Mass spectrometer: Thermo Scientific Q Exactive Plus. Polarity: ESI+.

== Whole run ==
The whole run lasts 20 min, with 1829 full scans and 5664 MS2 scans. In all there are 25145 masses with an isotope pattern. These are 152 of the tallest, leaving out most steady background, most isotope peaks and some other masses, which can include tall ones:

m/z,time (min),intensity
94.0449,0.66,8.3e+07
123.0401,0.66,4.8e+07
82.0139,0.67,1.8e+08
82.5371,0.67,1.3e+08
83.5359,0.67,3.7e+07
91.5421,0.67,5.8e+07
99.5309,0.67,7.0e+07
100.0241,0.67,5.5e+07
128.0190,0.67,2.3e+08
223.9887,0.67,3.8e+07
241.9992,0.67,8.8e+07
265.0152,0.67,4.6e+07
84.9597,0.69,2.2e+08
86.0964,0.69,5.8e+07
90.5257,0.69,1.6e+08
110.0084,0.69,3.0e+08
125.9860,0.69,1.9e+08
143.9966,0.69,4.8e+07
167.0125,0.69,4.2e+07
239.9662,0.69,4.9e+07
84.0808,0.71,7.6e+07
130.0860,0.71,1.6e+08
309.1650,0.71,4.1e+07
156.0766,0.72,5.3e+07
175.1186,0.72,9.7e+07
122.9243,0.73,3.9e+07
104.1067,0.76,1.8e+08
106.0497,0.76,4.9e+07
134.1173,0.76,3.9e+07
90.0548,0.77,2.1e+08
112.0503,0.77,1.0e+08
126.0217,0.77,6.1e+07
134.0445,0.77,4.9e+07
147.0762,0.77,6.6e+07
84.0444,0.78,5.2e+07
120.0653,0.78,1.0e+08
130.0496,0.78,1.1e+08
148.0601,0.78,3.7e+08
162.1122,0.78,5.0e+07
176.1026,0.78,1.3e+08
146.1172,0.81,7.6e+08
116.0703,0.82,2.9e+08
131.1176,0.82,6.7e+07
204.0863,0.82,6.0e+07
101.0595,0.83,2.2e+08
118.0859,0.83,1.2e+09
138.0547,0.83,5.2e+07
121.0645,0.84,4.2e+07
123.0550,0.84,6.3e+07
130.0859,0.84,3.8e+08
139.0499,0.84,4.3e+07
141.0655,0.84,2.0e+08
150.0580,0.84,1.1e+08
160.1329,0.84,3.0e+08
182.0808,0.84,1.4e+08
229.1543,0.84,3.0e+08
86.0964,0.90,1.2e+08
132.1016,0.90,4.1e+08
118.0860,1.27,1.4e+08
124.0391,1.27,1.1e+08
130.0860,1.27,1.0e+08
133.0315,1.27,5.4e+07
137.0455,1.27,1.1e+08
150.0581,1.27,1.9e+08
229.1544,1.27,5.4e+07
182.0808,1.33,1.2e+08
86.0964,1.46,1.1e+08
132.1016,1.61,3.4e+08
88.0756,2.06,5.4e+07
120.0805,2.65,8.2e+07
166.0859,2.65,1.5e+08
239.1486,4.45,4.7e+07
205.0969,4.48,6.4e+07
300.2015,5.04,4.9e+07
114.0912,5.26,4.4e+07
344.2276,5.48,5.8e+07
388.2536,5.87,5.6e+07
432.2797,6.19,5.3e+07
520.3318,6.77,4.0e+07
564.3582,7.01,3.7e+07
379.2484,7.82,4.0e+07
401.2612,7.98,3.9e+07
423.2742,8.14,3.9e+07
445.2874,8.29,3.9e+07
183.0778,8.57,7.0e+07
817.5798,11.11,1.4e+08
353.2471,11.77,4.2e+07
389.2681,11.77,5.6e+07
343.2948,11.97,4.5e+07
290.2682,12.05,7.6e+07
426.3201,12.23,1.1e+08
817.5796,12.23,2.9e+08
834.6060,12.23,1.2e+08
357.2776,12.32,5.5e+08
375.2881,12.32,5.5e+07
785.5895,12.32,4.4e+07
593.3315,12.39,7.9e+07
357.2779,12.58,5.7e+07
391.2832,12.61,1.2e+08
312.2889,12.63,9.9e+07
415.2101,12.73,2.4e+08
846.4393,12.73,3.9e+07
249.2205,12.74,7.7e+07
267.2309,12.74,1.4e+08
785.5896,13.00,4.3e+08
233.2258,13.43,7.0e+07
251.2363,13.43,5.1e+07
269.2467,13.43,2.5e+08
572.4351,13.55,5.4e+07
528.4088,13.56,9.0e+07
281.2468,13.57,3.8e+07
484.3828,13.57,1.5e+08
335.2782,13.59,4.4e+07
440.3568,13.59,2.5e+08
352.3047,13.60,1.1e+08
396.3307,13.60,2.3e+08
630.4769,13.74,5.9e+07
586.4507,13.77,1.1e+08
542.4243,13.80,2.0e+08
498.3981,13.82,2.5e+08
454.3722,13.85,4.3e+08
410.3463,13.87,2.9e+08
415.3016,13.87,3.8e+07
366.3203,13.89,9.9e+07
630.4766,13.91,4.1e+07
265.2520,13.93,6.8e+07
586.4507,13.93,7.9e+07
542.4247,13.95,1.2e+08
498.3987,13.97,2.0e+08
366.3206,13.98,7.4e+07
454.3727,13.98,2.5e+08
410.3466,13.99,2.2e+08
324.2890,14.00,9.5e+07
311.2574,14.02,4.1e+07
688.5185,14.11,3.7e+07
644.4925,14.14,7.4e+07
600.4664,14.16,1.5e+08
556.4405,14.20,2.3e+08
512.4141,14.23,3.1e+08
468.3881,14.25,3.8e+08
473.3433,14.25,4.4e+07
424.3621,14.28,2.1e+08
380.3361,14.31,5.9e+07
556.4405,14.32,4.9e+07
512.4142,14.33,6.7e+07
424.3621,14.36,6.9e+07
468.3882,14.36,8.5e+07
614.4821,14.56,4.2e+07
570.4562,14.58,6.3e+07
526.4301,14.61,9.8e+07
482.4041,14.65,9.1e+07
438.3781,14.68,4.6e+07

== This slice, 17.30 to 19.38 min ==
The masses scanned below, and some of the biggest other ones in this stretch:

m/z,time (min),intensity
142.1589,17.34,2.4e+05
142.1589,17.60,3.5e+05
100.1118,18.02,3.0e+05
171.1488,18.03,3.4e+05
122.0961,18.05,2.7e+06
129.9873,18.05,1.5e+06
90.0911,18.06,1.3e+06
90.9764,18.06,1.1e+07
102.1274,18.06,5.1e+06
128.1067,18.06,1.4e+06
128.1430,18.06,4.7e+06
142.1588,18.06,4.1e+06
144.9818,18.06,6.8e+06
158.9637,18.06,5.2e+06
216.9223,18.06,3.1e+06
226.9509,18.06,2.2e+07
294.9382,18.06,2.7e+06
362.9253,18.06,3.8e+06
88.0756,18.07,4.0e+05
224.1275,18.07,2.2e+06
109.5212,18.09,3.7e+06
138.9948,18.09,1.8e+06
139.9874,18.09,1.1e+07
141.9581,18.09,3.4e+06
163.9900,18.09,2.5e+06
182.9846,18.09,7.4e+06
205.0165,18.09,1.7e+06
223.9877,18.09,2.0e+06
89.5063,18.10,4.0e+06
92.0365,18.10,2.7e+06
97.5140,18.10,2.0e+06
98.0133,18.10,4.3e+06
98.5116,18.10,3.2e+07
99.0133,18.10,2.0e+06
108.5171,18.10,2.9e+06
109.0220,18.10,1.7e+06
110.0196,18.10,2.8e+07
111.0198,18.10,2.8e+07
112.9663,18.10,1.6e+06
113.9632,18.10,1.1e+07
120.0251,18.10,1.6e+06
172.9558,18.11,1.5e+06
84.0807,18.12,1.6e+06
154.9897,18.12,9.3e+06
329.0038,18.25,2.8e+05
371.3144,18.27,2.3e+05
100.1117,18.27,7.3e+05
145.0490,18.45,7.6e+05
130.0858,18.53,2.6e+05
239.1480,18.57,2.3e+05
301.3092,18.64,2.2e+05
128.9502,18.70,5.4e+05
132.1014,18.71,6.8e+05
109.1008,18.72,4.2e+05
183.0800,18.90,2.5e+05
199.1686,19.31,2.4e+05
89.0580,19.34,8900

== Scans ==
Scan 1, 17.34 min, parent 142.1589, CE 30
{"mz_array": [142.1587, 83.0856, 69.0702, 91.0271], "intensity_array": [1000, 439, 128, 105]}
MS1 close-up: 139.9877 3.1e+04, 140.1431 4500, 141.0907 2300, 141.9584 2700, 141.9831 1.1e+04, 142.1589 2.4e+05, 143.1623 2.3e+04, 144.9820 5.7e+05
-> Composition C9H20N+; not identified further. Class: Organonitrogen compounds.
Peak formulas, by exact mass:
- m/z 142.1587 C9H20N+ (precursor)
- m/z 83.0856 C6H11+ (C3H9N lost)
- m/z 69.0702 C5H9+ (C4H11N lost)

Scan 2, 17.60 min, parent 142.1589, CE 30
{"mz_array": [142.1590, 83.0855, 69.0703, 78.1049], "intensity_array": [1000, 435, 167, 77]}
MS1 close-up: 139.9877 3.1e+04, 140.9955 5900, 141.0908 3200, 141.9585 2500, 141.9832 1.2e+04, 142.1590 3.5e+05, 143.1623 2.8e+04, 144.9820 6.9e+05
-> Composition C9H20N+; not identified further.
Peak formulas, by exact mass:
- m/z 142.1590 C9H20N+ (precursor)
- m/z 83.0855 C6H11+ (C3H9N lost)
- m/z 69.0703 C5H9+ (C4H11N lost)

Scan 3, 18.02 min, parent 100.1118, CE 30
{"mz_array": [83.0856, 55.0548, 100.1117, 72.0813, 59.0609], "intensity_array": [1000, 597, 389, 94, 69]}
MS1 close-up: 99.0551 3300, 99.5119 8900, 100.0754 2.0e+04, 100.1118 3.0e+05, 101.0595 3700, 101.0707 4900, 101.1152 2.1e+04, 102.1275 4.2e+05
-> Composition C6H14N+; not identified further. Class: Organonitrogen compounds.
Peak formulas, by exact mass:
- m/z 100.1117 C6H14N+ (precursor)
- m/z 83.0856 C6H11+ (NH3 lost)
- m/z 72.0813 C4H10N+ (C2H4 lost)
- m/z 55.0548 C4H7+ (C2H7N lost)

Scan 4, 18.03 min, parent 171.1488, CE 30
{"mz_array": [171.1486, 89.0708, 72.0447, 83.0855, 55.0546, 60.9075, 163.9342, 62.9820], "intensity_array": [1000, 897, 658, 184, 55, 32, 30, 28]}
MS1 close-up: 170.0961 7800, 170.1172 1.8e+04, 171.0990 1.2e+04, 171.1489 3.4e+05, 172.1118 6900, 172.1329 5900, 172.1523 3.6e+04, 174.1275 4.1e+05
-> C9H19N2O+; most likely C9H18N2O as [M+H]+. No structure assigned.
Structure candidates for C9H18N2O [M+H]+, most likely first:
- 28% 3-Cyclohexyl-1,1-dimethylurea, CN(C)C(=O)NC1CCCCC1
- 72% not listed
Peak formulas, by exact mass:
- m/z 171.1486 C9H19N2O+ (precursor)
- m/z 89.0708 C3H9N2O+ (C6H10 lost)
- m/z 83.0855 C6H11+ (C3H8N2O lost)
- m/z 72.0447 C3H6NO+ (C6H13N lost)
- m/z 55.0546 C4H7+ (C5H12N2O lost)

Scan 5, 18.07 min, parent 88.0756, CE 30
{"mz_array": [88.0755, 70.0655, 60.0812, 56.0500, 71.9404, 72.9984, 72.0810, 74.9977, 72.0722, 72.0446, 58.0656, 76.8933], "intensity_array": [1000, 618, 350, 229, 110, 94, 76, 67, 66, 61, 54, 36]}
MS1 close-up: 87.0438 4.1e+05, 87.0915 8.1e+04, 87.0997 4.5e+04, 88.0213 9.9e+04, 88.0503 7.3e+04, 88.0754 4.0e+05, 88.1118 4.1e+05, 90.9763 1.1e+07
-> C4H10NO+; most likely C4H9NO as [M+H]+. No structure assigned.
Structure candidates for C4H9NO [M+H]+, most likely first:
- 18% 2-(1-Aziridinyl)ethanol, OCCN1CC1
- 3% butanal oxime, CCCC=NO
- 3% N-propylformamide, CCCNC=O
- 76% not listed
Peak formulas, by exact mass:
- m/z 88.0755 C4H10NO+ (precursor)
- m/z 72.0446 C3H6NO+ (CH4 lost)
- m/z 70.0655 C4H8N+ (H2O lost)
- m/z 60.0812 C3H10N+ (CO lost)
- m/z 58.0656 C3H8N+ (CH2O lost)
- m/z 56.0500 C3H6N+ (CH4O lost)

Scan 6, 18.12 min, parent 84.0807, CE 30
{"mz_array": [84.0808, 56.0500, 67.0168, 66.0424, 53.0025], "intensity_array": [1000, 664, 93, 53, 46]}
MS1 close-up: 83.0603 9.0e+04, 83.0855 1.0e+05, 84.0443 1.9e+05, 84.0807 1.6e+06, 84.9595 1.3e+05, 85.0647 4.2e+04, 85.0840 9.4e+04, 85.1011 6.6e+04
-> Composition C5H10N+; not identified further.
Structure candidates for C5H9N [M+H]+, most likely first:
- 8% Pentanenitrile, CCCCC#N
- 4% 2-Methylbutyronitrile, CCC(C)C#N
- 3% 1-methyl-1-azaspiro[2.2]pentane, CN1CC12CC2
- 85% not listed
Peak formulas, by exact mass:
- m/z 84.0808 C5H10N+ (precursor)
- m/z 56.0500 C3H6N+ (C2H4 lost)

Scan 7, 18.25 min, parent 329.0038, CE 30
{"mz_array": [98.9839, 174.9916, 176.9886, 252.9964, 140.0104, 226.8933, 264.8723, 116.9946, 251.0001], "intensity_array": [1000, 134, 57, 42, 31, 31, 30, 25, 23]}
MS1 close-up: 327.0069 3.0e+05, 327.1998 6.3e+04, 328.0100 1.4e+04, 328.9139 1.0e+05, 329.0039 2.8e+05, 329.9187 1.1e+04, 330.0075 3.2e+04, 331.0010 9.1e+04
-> C10H14KN2O4S2+; most likely C10H14N2O4S2 as [M+K]+. No structure assigned. Class: Benzene and substituted derivatives.
Peak formulas, by exact mass:
- m/z 176.9886 C6H6KN2S+ (C4H8O4S lost)
- m/z 98.9839 C2H4KO2+

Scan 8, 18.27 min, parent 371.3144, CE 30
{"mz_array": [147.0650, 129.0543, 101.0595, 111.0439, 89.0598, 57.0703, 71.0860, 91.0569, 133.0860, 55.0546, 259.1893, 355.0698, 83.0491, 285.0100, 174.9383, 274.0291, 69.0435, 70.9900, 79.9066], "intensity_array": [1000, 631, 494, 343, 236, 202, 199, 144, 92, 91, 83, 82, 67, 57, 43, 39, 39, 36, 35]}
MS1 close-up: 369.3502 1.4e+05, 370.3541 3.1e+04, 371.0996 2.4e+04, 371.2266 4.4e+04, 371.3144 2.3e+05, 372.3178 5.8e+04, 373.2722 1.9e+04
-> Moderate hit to Di(2-ethylhexyl) adipate, CCCCC(CC)COC(=O)CCCCC(=O)OCC(CC)CCCC; C22H42O4 as [M+H]+. The formula is firmer than the structure. Class: Lipids and lipid-like molecules / Fatty Acyls.
Peak formulas, by exact mass:
- m/z 259.1893 C14H27O4+ (C8H16 lost)
- m/z 147.0650 C6H11O4+
- m/z 129.0543 C6H9O3+
- m/z 111.0439 C6H7O2+
- m/z 101.0595 C5H9O2+
- m/z 71.0860 C5H11+
- m/z 57.0703 C4H9+
- m/z 55.0546 C4H7+

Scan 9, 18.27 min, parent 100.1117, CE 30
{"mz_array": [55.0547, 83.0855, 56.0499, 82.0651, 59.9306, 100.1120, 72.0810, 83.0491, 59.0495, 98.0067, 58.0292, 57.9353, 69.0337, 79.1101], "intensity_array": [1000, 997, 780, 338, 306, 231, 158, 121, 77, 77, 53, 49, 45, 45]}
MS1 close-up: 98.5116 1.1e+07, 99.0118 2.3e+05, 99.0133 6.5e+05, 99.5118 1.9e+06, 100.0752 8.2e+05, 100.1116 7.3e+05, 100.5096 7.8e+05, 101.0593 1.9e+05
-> C6H14N+; most likely C6H13N as [M+H]+. No structure assigned.
Structure candidates for C6H13N [M+H]+, most likely first:
- 29% Cyclohexylamine, NC1CCCCC1
- 71% not listed
Peak formulas, by exact mass:
- m/z 100.1120 C6H14N+ (precursor)
- m/z 83.0855 C6H11+ (NH3 lost)
- m/z 72.0810 C4H10N+ (C2H4 lost)
- m/z 56.0499 C3H6N+ (C3H8 lost)
- m/z 55.0547 C4H7+ (C2H7N lost)

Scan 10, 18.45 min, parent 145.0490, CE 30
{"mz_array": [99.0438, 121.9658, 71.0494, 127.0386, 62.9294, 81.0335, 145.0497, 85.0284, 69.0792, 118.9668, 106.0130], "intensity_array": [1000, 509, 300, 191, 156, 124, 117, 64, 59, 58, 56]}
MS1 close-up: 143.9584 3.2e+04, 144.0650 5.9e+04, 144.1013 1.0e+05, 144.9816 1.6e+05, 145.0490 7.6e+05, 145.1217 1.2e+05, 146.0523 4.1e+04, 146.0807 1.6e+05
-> Composition C6H9O4+; not identified further.
Peak formulas, by exact mass:
- m/z 145.0497 C6H9O4+ (precursor)
- m/z 127.0386 C6H7O3+ (H2O lost)
- m/z 99.0438 C5H7O2+ (CH2O2 lost)
- m/z 85.0284 C4H5O2+ (C2H4O2 lost)
- m/z 81.0335 C5H5O+ (CH2O2 + H2O lost)
- m/z 71.0494 C4H7O+ (C2H2O3 lost)

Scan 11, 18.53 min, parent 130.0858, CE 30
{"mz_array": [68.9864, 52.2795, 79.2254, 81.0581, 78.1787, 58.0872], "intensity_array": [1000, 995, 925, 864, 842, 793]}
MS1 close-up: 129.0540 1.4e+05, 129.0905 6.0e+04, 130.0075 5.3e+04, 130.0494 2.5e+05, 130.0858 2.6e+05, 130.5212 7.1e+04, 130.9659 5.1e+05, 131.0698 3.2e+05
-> Ion formula probably C6H12NO2+. Much of the strong signal is not assigned to this ion. The spectrum may be mixed.

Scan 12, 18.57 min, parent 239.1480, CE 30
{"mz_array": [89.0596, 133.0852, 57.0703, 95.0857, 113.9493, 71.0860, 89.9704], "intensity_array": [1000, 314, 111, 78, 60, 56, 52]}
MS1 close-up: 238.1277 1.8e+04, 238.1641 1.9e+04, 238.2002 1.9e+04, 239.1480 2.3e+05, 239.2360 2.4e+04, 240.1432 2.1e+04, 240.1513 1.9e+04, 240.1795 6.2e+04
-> [M+H]+ of C10H22O6, probably pentaethylene glycol, OCCOCCOCCOCCOCCO. Class: Organooxygen compounds.
Structure candidates for C10H22O6 [M+H]+, most likely first:
- 88% pentaethylene glycol, OCCOCCOCCOCCOCCO
- 12% not listed
Peak formulas, by exact mass:
- m/z 95.0857 C7H11+
- m/z 89.0596 C4H9O2+ (C6H14O4 lost)
- m/z 71.0860 C5H11+ (C5H12O6 lost)
- m/z 57.0703 C4H9+ (C6H14O6 lost)

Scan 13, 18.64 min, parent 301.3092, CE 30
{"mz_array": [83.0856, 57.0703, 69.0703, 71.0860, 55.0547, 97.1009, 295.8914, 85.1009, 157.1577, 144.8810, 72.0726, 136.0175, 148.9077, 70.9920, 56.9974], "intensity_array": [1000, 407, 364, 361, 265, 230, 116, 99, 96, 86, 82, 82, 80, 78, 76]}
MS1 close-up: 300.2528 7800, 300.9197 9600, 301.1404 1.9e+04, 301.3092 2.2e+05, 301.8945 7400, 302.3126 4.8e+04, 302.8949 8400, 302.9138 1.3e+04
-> Ion formula probably C19H41O2+.
Structure candidates for C19H40O2 [M+H]+, most likely first:
- 7% nonadecane-1,10-diol, CCCCCCCCCC(O)CCCCCCCCCO
- 5% nonadecane-1,12-diol, CCCCCCCC(O)CCCCCCCCCCCO
- 3% 10-nonoxydecan-1-ol, CCCCCCCCCOCCCCCCCCCCO
- 85% not listed
Peak formulas, by exact mass:
- m/z 157.1577 C10H21O+ (C9H20O lost)
- m/z 97.1009 C7H13+
- m/z 85.1009 C6H13+
- m/z 83.0856 C6H11+
- m/z 71.0860 C5H11+
- m/z 69.0703 C5H9+
- m/z 57.0703 C4H9+
- m/z 55.0547 C4H7+

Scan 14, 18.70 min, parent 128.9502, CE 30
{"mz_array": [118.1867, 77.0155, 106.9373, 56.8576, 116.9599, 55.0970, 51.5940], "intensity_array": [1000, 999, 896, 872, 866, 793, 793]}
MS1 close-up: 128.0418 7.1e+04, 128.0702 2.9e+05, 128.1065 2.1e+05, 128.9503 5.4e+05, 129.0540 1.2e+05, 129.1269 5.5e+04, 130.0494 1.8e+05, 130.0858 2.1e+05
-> Ion formula probably C2H3Cl2O2+. Much of the strong signal is not assigned to this ion.

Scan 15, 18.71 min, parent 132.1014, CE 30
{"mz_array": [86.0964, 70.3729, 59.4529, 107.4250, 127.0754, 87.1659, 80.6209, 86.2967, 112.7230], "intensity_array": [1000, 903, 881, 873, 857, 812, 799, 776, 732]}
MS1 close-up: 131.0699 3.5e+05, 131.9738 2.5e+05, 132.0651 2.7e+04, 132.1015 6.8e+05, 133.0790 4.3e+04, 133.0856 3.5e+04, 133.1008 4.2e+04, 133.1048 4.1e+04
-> Composition C6H14NO2+; not identified further. This scan alone may not settle the call. Much of the strong signal is not assigned to this ion.

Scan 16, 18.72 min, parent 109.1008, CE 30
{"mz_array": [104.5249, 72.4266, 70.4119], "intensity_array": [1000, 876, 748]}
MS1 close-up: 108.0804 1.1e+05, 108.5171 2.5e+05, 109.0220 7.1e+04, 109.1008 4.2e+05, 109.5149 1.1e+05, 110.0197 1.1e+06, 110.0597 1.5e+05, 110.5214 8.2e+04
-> Ion formula probably C8H13+. Possibly formed in the source. Much of the strong signal is not assigned to this ion. The spectrum may be mixed.

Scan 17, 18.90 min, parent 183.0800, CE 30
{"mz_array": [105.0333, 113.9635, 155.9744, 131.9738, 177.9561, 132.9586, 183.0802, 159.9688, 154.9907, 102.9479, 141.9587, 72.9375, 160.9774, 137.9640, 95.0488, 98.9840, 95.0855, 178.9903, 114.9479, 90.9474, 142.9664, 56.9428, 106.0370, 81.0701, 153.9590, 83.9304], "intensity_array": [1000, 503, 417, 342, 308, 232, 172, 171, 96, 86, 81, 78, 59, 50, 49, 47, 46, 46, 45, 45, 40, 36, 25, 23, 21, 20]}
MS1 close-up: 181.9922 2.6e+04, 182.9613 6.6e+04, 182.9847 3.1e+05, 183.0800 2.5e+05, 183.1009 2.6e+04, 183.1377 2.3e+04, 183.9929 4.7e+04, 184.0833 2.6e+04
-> [M+H]+ of C13H10O; best candidate, uncertain: Benzophenone, O=C(c1ccccc1)c1ccccc1. Much of the strong signal is not assigned to this ion. The spectrum may be mixed.

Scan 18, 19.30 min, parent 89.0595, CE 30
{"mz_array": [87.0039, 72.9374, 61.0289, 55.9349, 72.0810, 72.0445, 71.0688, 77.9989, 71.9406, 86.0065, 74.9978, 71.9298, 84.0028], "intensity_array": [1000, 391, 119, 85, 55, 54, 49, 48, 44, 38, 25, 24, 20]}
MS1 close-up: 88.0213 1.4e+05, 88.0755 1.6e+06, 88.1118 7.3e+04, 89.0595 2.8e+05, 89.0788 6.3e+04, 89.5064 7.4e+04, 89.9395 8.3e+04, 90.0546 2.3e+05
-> Composition C4H9O2+; not identified further. This scan alone may not settle the call. Much of the strong signal is not assigned to this ion.

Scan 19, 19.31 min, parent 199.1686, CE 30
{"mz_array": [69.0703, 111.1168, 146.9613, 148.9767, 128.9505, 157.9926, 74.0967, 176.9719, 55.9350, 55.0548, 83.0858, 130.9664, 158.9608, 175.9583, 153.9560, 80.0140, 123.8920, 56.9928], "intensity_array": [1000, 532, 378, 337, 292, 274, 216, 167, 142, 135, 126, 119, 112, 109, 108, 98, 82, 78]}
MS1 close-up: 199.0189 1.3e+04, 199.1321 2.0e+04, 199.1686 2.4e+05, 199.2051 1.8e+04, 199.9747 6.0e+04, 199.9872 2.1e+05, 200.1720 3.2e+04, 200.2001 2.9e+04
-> Ion formula probably C12H23O2+. Much of the strong signal is not assigned to this ion.

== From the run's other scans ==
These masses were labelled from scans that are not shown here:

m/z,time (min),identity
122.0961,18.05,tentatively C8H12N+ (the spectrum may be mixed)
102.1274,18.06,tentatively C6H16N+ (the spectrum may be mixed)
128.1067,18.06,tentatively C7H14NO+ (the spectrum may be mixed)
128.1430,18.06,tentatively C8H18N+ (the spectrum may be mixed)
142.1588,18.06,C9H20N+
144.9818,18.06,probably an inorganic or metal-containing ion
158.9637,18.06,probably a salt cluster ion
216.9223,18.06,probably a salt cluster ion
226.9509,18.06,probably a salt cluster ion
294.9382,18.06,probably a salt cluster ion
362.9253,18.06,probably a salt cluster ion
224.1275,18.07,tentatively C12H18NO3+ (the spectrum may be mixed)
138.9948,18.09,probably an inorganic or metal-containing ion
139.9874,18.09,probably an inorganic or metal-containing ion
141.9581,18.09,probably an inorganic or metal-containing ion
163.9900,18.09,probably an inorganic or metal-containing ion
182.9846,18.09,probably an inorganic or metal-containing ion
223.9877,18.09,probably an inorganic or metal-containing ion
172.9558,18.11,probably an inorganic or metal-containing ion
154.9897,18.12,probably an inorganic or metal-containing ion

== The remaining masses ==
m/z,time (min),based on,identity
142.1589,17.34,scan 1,C9H20N+
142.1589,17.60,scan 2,C9H20N+
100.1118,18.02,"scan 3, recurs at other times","C6H14N+ (perhaps background, or a peak's tail)"
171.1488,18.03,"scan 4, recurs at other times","probably C9H18N2O [M+H]+ (perhaps background, or a peak's tail)"
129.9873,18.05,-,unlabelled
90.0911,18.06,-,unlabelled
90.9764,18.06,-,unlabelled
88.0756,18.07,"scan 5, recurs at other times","probably C4H9NO [M+H]+ (perhaps background, or a peak's tail)"
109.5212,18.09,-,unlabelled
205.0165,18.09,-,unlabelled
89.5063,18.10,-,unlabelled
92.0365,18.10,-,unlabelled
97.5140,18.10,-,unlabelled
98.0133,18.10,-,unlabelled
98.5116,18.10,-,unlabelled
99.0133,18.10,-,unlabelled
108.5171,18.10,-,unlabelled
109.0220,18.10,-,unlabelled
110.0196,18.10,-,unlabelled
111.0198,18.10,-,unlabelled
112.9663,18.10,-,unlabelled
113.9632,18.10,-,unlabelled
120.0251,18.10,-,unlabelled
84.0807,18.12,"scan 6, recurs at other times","C5H10N+ (perhaps background, or a peak's tail)"
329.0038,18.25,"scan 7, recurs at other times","probably C10H14N2O4S2 [M+K]+ (perhaps background, or a peak's tail)"
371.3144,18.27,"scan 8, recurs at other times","tentatively Di(2-ethylhexyl) adipate or an isomer, C22H42O4 [M+H]+, usually a lab contaminant (perhaps background, or a peak's tail)"
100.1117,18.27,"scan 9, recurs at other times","probably C6H13N [M+H]+ (perhaps background, or a peak's tail)"
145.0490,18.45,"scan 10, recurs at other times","C6H9O4+ (perhaps background, or a peak's tail)"
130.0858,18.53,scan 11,tentatively C6H12NO2+ (the spectrum may be mixed)
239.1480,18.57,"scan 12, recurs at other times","likely pentaethylene glycol, C10H22O6 [M+H]+, usually a lab contaminant (perhaps background, or a peak's tail)"
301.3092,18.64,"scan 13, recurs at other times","tentatively C19H41O2+ (perhaps background, or a peak's tail)"
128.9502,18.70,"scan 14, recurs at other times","tentatively C2H3Cl2O2+ (the spectrum may be mixed) (perhaps background, or a peak's tail)"
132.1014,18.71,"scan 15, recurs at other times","probably C6H14NO2+ (the spectrum may be mixed) (perhaps background, or a peak's tail)"
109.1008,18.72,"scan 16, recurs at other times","tentatively C8H13+ (the spectrum may be mixed) (perhaps background, or a peak's tail)"
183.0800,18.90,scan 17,"tentatively Benzophenone, C13H10O [M+H]+ (the spectrum may be mixed), usually a lab contaminant"
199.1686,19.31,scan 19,tentatively C12H23O2+ (the spectrum may be mixed)
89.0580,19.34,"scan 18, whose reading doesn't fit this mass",unlabelled